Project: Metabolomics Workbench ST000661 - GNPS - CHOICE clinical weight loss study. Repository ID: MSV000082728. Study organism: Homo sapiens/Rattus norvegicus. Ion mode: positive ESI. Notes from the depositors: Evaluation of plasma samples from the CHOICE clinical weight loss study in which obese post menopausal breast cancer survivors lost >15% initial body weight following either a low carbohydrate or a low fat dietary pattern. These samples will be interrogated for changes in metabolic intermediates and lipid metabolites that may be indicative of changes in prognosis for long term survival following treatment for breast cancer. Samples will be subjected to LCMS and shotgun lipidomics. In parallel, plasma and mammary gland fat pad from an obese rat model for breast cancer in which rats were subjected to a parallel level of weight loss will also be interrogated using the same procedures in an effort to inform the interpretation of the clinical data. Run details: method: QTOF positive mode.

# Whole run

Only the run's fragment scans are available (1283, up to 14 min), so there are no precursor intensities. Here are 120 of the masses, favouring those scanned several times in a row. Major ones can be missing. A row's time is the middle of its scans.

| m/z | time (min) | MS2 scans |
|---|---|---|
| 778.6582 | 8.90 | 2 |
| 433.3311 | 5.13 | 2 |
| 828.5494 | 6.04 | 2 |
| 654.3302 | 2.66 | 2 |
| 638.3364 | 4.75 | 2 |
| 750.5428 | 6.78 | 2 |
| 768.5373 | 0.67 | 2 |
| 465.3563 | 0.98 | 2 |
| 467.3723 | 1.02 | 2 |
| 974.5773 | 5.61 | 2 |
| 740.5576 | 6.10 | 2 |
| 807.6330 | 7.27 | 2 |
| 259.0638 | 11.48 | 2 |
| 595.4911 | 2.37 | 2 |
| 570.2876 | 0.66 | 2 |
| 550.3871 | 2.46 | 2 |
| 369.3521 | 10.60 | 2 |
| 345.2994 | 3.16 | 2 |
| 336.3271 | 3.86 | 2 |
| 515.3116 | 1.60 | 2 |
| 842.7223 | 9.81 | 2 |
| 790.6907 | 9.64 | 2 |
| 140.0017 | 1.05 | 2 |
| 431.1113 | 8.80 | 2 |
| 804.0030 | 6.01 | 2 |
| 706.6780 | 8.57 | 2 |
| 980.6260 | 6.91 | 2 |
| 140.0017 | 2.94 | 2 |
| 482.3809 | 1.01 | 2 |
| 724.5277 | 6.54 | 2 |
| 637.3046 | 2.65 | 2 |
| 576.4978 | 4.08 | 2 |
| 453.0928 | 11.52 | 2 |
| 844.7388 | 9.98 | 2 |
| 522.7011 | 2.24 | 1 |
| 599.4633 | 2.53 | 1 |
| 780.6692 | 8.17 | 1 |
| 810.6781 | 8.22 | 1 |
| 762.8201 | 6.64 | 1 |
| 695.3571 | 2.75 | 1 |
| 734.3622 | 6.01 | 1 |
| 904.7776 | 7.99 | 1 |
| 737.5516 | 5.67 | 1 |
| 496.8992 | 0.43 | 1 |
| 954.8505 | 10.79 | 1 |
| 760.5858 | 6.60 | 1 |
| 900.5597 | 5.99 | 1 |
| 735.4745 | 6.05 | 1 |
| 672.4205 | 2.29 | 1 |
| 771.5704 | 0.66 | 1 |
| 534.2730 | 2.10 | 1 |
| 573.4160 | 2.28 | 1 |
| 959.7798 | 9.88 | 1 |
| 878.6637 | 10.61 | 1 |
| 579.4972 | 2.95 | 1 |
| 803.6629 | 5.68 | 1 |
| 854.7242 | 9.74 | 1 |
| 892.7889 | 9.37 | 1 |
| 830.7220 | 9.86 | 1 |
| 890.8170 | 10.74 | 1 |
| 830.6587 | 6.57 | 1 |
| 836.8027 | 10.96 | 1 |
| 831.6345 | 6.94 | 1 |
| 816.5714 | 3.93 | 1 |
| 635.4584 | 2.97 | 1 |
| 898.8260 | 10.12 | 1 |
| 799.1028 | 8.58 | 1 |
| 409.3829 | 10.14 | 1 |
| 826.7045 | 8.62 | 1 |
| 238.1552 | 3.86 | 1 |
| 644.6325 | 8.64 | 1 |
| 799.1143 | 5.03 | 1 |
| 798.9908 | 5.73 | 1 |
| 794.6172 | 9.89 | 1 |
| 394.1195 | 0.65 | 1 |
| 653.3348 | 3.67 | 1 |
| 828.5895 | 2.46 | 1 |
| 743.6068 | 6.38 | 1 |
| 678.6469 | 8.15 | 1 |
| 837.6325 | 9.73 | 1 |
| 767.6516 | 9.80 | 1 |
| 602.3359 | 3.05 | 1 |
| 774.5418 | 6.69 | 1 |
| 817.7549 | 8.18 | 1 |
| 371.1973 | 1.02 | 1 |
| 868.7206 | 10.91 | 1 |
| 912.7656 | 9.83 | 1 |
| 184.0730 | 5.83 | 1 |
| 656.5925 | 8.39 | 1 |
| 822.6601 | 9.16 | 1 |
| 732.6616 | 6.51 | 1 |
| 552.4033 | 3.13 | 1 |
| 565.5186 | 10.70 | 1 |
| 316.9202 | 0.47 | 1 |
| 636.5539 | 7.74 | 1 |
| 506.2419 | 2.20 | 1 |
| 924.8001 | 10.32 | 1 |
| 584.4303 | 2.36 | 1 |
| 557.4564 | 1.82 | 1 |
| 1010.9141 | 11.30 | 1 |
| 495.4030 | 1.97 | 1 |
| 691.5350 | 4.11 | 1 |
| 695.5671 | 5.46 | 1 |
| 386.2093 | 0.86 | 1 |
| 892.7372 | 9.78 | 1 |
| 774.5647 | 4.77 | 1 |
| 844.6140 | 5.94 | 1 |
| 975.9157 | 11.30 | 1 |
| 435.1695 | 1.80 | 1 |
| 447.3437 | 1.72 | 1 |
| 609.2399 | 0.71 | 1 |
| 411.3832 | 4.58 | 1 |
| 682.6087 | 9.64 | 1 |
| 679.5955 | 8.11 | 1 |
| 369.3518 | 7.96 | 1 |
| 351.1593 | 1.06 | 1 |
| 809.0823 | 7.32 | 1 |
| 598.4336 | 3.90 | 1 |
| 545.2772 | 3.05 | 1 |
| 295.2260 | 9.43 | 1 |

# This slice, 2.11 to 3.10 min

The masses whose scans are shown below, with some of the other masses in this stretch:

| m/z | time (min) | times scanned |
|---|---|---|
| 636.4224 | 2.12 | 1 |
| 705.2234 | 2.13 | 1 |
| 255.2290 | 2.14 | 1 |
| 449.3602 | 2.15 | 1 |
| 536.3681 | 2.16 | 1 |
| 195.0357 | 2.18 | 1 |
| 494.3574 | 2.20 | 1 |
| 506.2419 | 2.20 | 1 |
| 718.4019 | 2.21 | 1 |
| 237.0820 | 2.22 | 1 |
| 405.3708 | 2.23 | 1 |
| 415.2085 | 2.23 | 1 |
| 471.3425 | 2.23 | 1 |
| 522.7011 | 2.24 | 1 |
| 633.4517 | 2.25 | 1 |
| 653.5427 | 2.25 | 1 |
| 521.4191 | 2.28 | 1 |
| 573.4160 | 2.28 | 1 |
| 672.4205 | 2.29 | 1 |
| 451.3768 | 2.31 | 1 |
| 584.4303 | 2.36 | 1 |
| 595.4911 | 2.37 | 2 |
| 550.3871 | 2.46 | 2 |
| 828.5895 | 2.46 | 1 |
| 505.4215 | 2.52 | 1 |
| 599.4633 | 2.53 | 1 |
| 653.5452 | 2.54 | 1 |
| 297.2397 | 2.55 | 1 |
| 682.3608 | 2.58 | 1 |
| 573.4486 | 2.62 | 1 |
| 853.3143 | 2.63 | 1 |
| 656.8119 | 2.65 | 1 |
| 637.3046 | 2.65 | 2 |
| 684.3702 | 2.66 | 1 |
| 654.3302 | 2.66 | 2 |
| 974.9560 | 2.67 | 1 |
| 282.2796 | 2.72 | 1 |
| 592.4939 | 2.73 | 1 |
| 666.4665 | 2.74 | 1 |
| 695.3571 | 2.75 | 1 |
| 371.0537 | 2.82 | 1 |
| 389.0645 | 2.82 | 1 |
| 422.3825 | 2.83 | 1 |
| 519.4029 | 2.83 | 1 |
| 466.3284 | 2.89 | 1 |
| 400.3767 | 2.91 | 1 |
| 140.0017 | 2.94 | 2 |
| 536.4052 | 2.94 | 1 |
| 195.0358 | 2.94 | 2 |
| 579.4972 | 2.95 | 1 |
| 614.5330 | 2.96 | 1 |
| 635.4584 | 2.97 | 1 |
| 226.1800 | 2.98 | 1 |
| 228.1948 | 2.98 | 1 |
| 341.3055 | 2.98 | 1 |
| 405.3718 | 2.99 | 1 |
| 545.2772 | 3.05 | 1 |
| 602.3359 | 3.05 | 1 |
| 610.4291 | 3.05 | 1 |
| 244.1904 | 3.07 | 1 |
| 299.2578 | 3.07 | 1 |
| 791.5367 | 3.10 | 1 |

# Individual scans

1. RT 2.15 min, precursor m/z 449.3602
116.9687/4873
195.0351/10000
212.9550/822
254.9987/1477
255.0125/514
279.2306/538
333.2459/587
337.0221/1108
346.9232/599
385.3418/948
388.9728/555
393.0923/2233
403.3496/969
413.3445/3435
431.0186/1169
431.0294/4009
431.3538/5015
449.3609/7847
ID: Best ion formula, uncertain: C28H49O4+. A better scan would help confirm this.

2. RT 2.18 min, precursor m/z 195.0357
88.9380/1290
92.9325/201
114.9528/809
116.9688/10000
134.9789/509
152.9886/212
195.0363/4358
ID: Reads as inorganic or metal-containing ion.

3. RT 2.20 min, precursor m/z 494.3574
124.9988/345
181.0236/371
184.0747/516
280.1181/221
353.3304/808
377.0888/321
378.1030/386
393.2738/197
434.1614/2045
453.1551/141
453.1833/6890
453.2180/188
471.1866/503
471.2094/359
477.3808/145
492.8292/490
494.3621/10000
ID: Best ion formula, uncertain: C25H53NO6P+. A better scan would help confirm this.

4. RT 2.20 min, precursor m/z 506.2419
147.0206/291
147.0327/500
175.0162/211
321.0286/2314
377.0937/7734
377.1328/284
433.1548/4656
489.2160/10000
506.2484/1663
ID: C23H42NO7P2+; most likely C23H38O7P2 as [M+NH4]+. No structure assigned.
Ranked candidates for C23H38O7P2 [M+NH4]+:
  18% CC(C)(C)c1cc(C(C)(C)C)c(OP2OCC3(CO2)COP(=O)(O)OC3)c(C(C)(C)C)c1 (in silico)
  82% none of these
Assigned peaks:
  506.2484 C23H42NO7P2+ precursor
  489.2160 C23H39O7P2+ (loss of NH3)
  433.1548 C19H31O7P2+ (loss of C4H11N)
  377.0937 C15H23O7P2+
  321.0286 C11H15O7P2+
  147.0327 C2H13O3P2+

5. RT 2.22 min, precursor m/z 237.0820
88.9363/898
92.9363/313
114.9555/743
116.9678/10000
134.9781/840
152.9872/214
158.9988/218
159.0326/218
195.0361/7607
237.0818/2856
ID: Reads as inorganic or metal-containing ion.

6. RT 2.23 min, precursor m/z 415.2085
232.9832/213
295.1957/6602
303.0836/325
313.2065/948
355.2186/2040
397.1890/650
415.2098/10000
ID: Ion formula C22H32NaO6+; adduct and structure open. Another ion of the same compound would help confirm this.

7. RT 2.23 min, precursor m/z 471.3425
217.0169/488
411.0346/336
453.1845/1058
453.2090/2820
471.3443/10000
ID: Best ion formula, uncertain: C28H48NaO4+. Another ion of the same compound would help confirm this.

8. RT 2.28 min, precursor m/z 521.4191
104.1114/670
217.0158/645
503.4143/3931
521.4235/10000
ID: Best ion formula, uncertain: C32H57O5+. A better scan would help confirm this.

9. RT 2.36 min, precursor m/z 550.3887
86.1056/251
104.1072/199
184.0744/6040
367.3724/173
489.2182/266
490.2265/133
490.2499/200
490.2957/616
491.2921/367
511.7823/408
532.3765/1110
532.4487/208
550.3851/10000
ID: LPC 20:1, C28H56NO7P, [M+H]+; lysophosphatidylcholine by its class-specific fragments. Double-bond position and branching are not determined.
Assigned peaks:
  550.3851 C28H57NO7P+ precursor
  532.3765 C28H55NO6P+ (loss of H2O)
  184.0744 C5H15NO4P+

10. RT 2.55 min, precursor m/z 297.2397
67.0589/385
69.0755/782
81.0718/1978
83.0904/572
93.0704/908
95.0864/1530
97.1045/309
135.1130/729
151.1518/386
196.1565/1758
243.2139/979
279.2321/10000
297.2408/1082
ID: Fragments with one fitting formula: 95.0864 C7H11+, 93.0704 C7H9+. Formula: undetermined. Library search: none.

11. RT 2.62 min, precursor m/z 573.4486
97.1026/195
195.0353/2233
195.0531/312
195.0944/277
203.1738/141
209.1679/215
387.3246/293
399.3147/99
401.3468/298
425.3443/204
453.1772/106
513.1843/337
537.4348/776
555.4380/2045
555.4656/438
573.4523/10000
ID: Best ion formula, uncertain: C36H61O5+. A better scan would help confirm this.

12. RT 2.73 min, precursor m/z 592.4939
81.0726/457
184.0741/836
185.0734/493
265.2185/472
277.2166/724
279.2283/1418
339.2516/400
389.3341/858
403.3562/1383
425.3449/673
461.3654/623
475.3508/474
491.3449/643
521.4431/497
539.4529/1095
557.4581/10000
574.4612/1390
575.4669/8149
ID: C36H66NO5+; most likely C36H62O5 as [M+NH4]+. No structure assigned.
Assigned peaks:
  575.4669 C36H63O5+ (loss of NH3)
  574.4612 C36H62O5+•
  557.4581 C36H61O4+ (loss of H2O + NH3)
  461.3654 C29H49O4+
  403.3562 C27H47O2+
  339.2516 C20H35O4+
  277.2166 C18H29O2+

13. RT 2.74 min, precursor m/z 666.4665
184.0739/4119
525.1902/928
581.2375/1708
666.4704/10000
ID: Probably PS O-28:0, C34H68NO9P, as [M+H]+.
Assigned peaks:
  666.4704 C34H69NO9P+ precursor
  184.0739 C5H15NO4P+

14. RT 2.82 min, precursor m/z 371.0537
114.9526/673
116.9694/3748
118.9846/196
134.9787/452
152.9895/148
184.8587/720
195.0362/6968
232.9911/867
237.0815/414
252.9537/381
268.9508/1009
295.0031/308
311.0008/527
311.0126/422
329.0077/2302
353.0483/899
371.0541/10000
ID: Reads as metal adduct ion.

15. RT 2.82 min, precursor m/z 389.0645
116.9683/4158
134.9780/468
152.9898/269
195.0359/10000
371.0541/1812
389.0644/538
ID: Possibly a dimer of the ion at 195.0359. Mass differences fit H2O to 371.0541. Formula: undetermined. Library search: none.

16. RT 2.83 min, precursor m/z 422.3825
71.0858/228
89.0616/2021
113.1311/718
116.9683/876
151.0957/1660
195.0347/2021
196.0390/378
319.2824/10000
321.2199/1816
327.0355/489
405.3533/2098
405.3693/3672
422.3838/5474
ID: Ion formula C23H52NO5+; adduct and structure open. A better scan would help confirm this.

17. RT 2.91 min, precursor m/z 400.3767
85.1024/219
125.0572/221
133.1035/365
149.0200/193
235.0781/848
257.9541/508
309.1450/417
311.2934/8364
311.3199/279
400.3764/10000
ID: Ion formula C24H50NO3+; adduct and structure open. A better scan would help confirm this.
Assigned peaks:
  400.3764 C24H50NO3+ precursor
  311.2934 C20H39O2+ (loss of C4H11NO)

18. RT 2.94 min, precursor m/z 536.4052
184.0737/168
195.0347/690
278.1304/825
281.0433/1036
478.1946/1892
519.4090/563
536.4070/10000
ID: Ion formula C28H59NO6P+; adduct and structure open. A better scan would help confirm this.

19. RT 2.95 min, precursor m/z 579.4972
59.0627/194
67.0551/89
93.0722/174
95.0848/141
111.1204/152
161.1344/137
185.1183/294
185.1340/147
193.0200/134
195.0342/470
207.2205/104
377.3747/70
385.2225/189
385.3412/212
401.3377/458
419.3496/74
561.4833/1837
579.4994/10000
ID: Best ion formula, uncertain: C36H67O5+. A better scan would help confirm this.

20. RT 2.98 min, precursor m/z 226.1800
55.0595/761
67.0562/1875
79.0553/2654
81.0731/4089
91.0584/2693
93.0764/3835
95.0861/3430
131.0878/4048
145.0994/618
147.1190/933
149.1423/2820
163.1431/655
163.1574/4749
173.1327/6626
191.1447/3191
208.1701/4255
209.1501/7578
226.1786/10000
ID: Mass differences fit H2O to 208.1701. Fragments with one fitting formula: 95.0861 C7H11+, 79.0553 C6H7+. Formula: undetermined. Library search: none.

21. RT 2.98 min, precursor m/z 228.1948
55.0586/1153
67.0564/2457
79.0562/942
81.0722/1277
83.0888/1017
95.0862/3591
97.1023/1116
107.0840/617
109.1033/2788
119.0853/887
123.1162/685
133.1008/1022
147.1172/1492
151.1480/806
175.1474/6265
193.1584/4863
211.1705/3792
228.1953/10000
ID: Ion formula C13H26NO2+; adduct and structure open.
Assigned peaks:
  228.1953 C13H26NO2+ precursor
  211.1705 C13H23O2+ (loss of NH3)
  193.1584 C13H21O+ (loss of H2O + NH3)
  175.1474 C13H19+ (loss of 2 H2O + NH3)
  151.1480 C11H19+ (loss of C2H7NO2)
  147.1172 C11H15+
  133.1008 C10H13+
  123.1162 C9H15+
  119.0853 C9H11+
  97.1023 C7H13+
  95.0862 C7H11+

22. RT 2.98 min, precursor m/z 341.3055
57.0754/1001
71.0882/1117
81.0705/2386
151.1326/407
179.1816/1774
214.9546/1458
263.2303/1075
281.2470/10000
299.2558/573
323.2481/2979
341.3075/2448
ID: Best ion formula, uncertain: C21H41O3+. A better scan would help confirm this.
Assigned peaks:
  341.3075 C21H41O3+ precursor
  281.2470 C18H33O2+ (loss of C3H8O)
  81.0705 C6H9+

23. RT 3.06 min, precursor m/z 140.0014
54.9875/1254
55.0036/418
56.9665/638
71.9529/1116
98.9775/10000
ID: Reads as inorganic or metal-containing ion.

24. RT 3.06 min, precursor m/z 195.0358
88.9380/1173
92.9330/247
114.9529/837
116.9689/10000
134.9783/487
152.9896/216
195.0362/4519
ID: Reads as inorganic or metal-containing ion.

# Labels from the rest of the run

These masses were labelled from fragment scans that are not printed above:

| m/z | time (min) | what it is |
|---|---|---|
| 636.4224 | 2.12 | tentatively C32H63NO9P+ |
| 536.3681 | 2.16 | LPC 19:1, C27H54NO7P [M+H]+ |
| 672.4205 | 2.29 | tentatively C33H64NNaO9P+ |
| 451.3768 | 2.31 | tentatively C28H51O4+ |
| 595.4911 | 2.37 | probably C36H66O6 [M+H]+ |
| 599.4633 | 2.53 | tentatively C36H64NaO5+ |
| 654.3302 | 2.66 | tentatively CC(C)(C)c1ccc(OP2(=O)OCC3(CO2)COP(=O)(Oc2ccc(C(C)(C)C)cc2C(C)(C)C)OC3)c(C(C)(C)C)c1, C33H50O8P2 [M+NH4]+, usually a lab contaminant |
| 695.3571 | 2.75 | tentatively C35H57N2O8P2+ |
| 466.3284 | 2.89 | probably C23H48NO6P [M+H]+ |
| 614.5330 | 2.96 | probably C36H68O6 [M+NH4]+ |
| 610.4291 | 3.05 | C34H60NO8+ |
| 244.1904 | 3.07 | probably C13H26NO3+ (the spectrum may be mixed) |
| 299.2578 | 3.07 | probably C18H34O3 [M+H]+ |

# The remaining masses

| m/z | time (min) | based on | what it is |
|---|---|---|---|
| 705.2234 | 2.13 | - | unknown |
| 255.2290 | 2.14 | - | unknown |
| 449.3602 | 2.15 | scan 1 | tentatively C28H49O4+ |
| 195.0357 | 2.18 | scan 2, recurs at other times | probably an inorganic or metal-containing ion (perhaps background, or a peak's tail) |
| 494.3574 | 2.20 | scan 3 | tentatively C25H53NO6P+ |
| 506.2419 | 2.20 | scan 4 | probably C23H38O7P2 [M+NH4]+ |
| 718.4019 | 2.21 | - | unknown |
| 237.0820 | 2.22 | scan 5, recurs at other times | probably an inorganic or metal-containing ion (perhaps background, or a peak's tail) |
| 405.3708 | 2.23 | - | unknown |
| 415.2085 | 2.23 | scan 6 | probably C22H32NaO6+ |
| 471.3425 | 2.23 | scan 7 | tentatively C28H48NaO4+ |
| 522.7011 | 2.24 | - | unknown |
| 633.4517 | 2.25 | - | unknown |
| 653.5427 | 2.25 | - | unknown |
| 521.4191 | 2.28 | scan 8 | tentatively C32H57O5+ |
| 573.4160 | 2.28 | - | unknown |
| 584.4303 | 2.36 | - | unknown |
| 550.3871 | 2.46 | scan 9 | LPC 20:1, C28H56NO7P [M+H]+ |
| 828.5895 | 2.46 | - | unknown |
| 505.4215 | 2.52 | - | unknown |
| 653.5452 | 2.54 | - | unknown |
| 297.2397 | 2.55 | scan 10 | unknown |
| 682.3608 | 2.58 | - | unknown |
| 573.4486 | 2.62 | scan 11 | tentatively C36H61O5+ |
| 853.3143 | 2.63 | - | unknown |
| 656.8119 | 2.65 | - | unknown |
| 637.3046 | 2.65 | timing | probably [M+H]+ of the molecule that gives 654.3302 (C33H50O8P2), usually a lab contaminant |
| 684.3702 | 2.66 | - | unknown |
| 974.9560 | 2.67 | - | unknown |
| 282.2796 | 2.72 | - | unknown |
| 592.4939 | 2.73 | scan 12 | probably C36H62O5 [M+NH4]+ |
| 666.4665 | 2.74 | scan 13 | likely PS O-28:0, C34H68NO9P [M+H]+ |
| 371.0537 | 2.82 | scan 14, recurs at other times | probably a metal adduct ion (perhaps background, or a peak's tail) |
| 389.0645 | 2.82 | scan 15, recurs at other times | unknown (perhaps background, or a peak's tail) |
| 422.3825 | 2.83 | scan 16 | probably C23H52NO5+ |
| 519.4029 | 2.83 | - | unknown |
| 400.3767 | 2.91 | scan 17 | probably C24H50NO3+ |
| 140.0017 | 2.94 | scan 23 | probably an inorganic or metal-containing ion |
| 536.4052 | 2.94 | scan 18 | probably C28H59NO6P+ |
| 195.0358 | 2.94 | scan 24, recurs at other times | probably an inorganic or metal-containing ion (perhaps background, or a peak's tail) |
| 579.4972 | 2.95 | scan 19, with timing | probably [M+H-H2O]+ of the molecule that gives 614.5330 (C36H68O6) |
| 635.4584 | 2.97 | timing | probably [M+K]+ of the molecule that gives 614.5330 (C36H68O6) |
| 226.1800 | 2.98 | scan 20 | unknown |
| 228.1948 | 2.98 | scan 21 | C13H26NO2+ |
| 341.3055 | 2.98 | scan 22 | tentatively C21H41O3+ |
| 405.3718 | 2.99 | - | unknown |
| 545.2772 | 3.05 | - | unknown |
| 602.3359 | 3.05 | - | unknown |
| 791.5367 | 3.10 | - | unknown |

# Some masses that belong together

- At 2.66 min, 2 masses probably come from one molecule, tentatively CC(C)(C)c1ccc(OP2(=O)OCC3(CO2)COP(=O)(Oc2ccc(C(C)(C)C)cc2C(C)(C)C)OC3)c(C(C)(C)C)c1 (C33H50O8P2), usually a lab contaminant: 654.3302 [M+NH4]+ and 637.3046 [M+H]+.
- At 2.96 min, 3 masses probably come from one molecule, C36H68O6: 614.5330 [M+NH4]+, 635.4584 [M+K]+ and 579.4972 [M+H-H2O]+.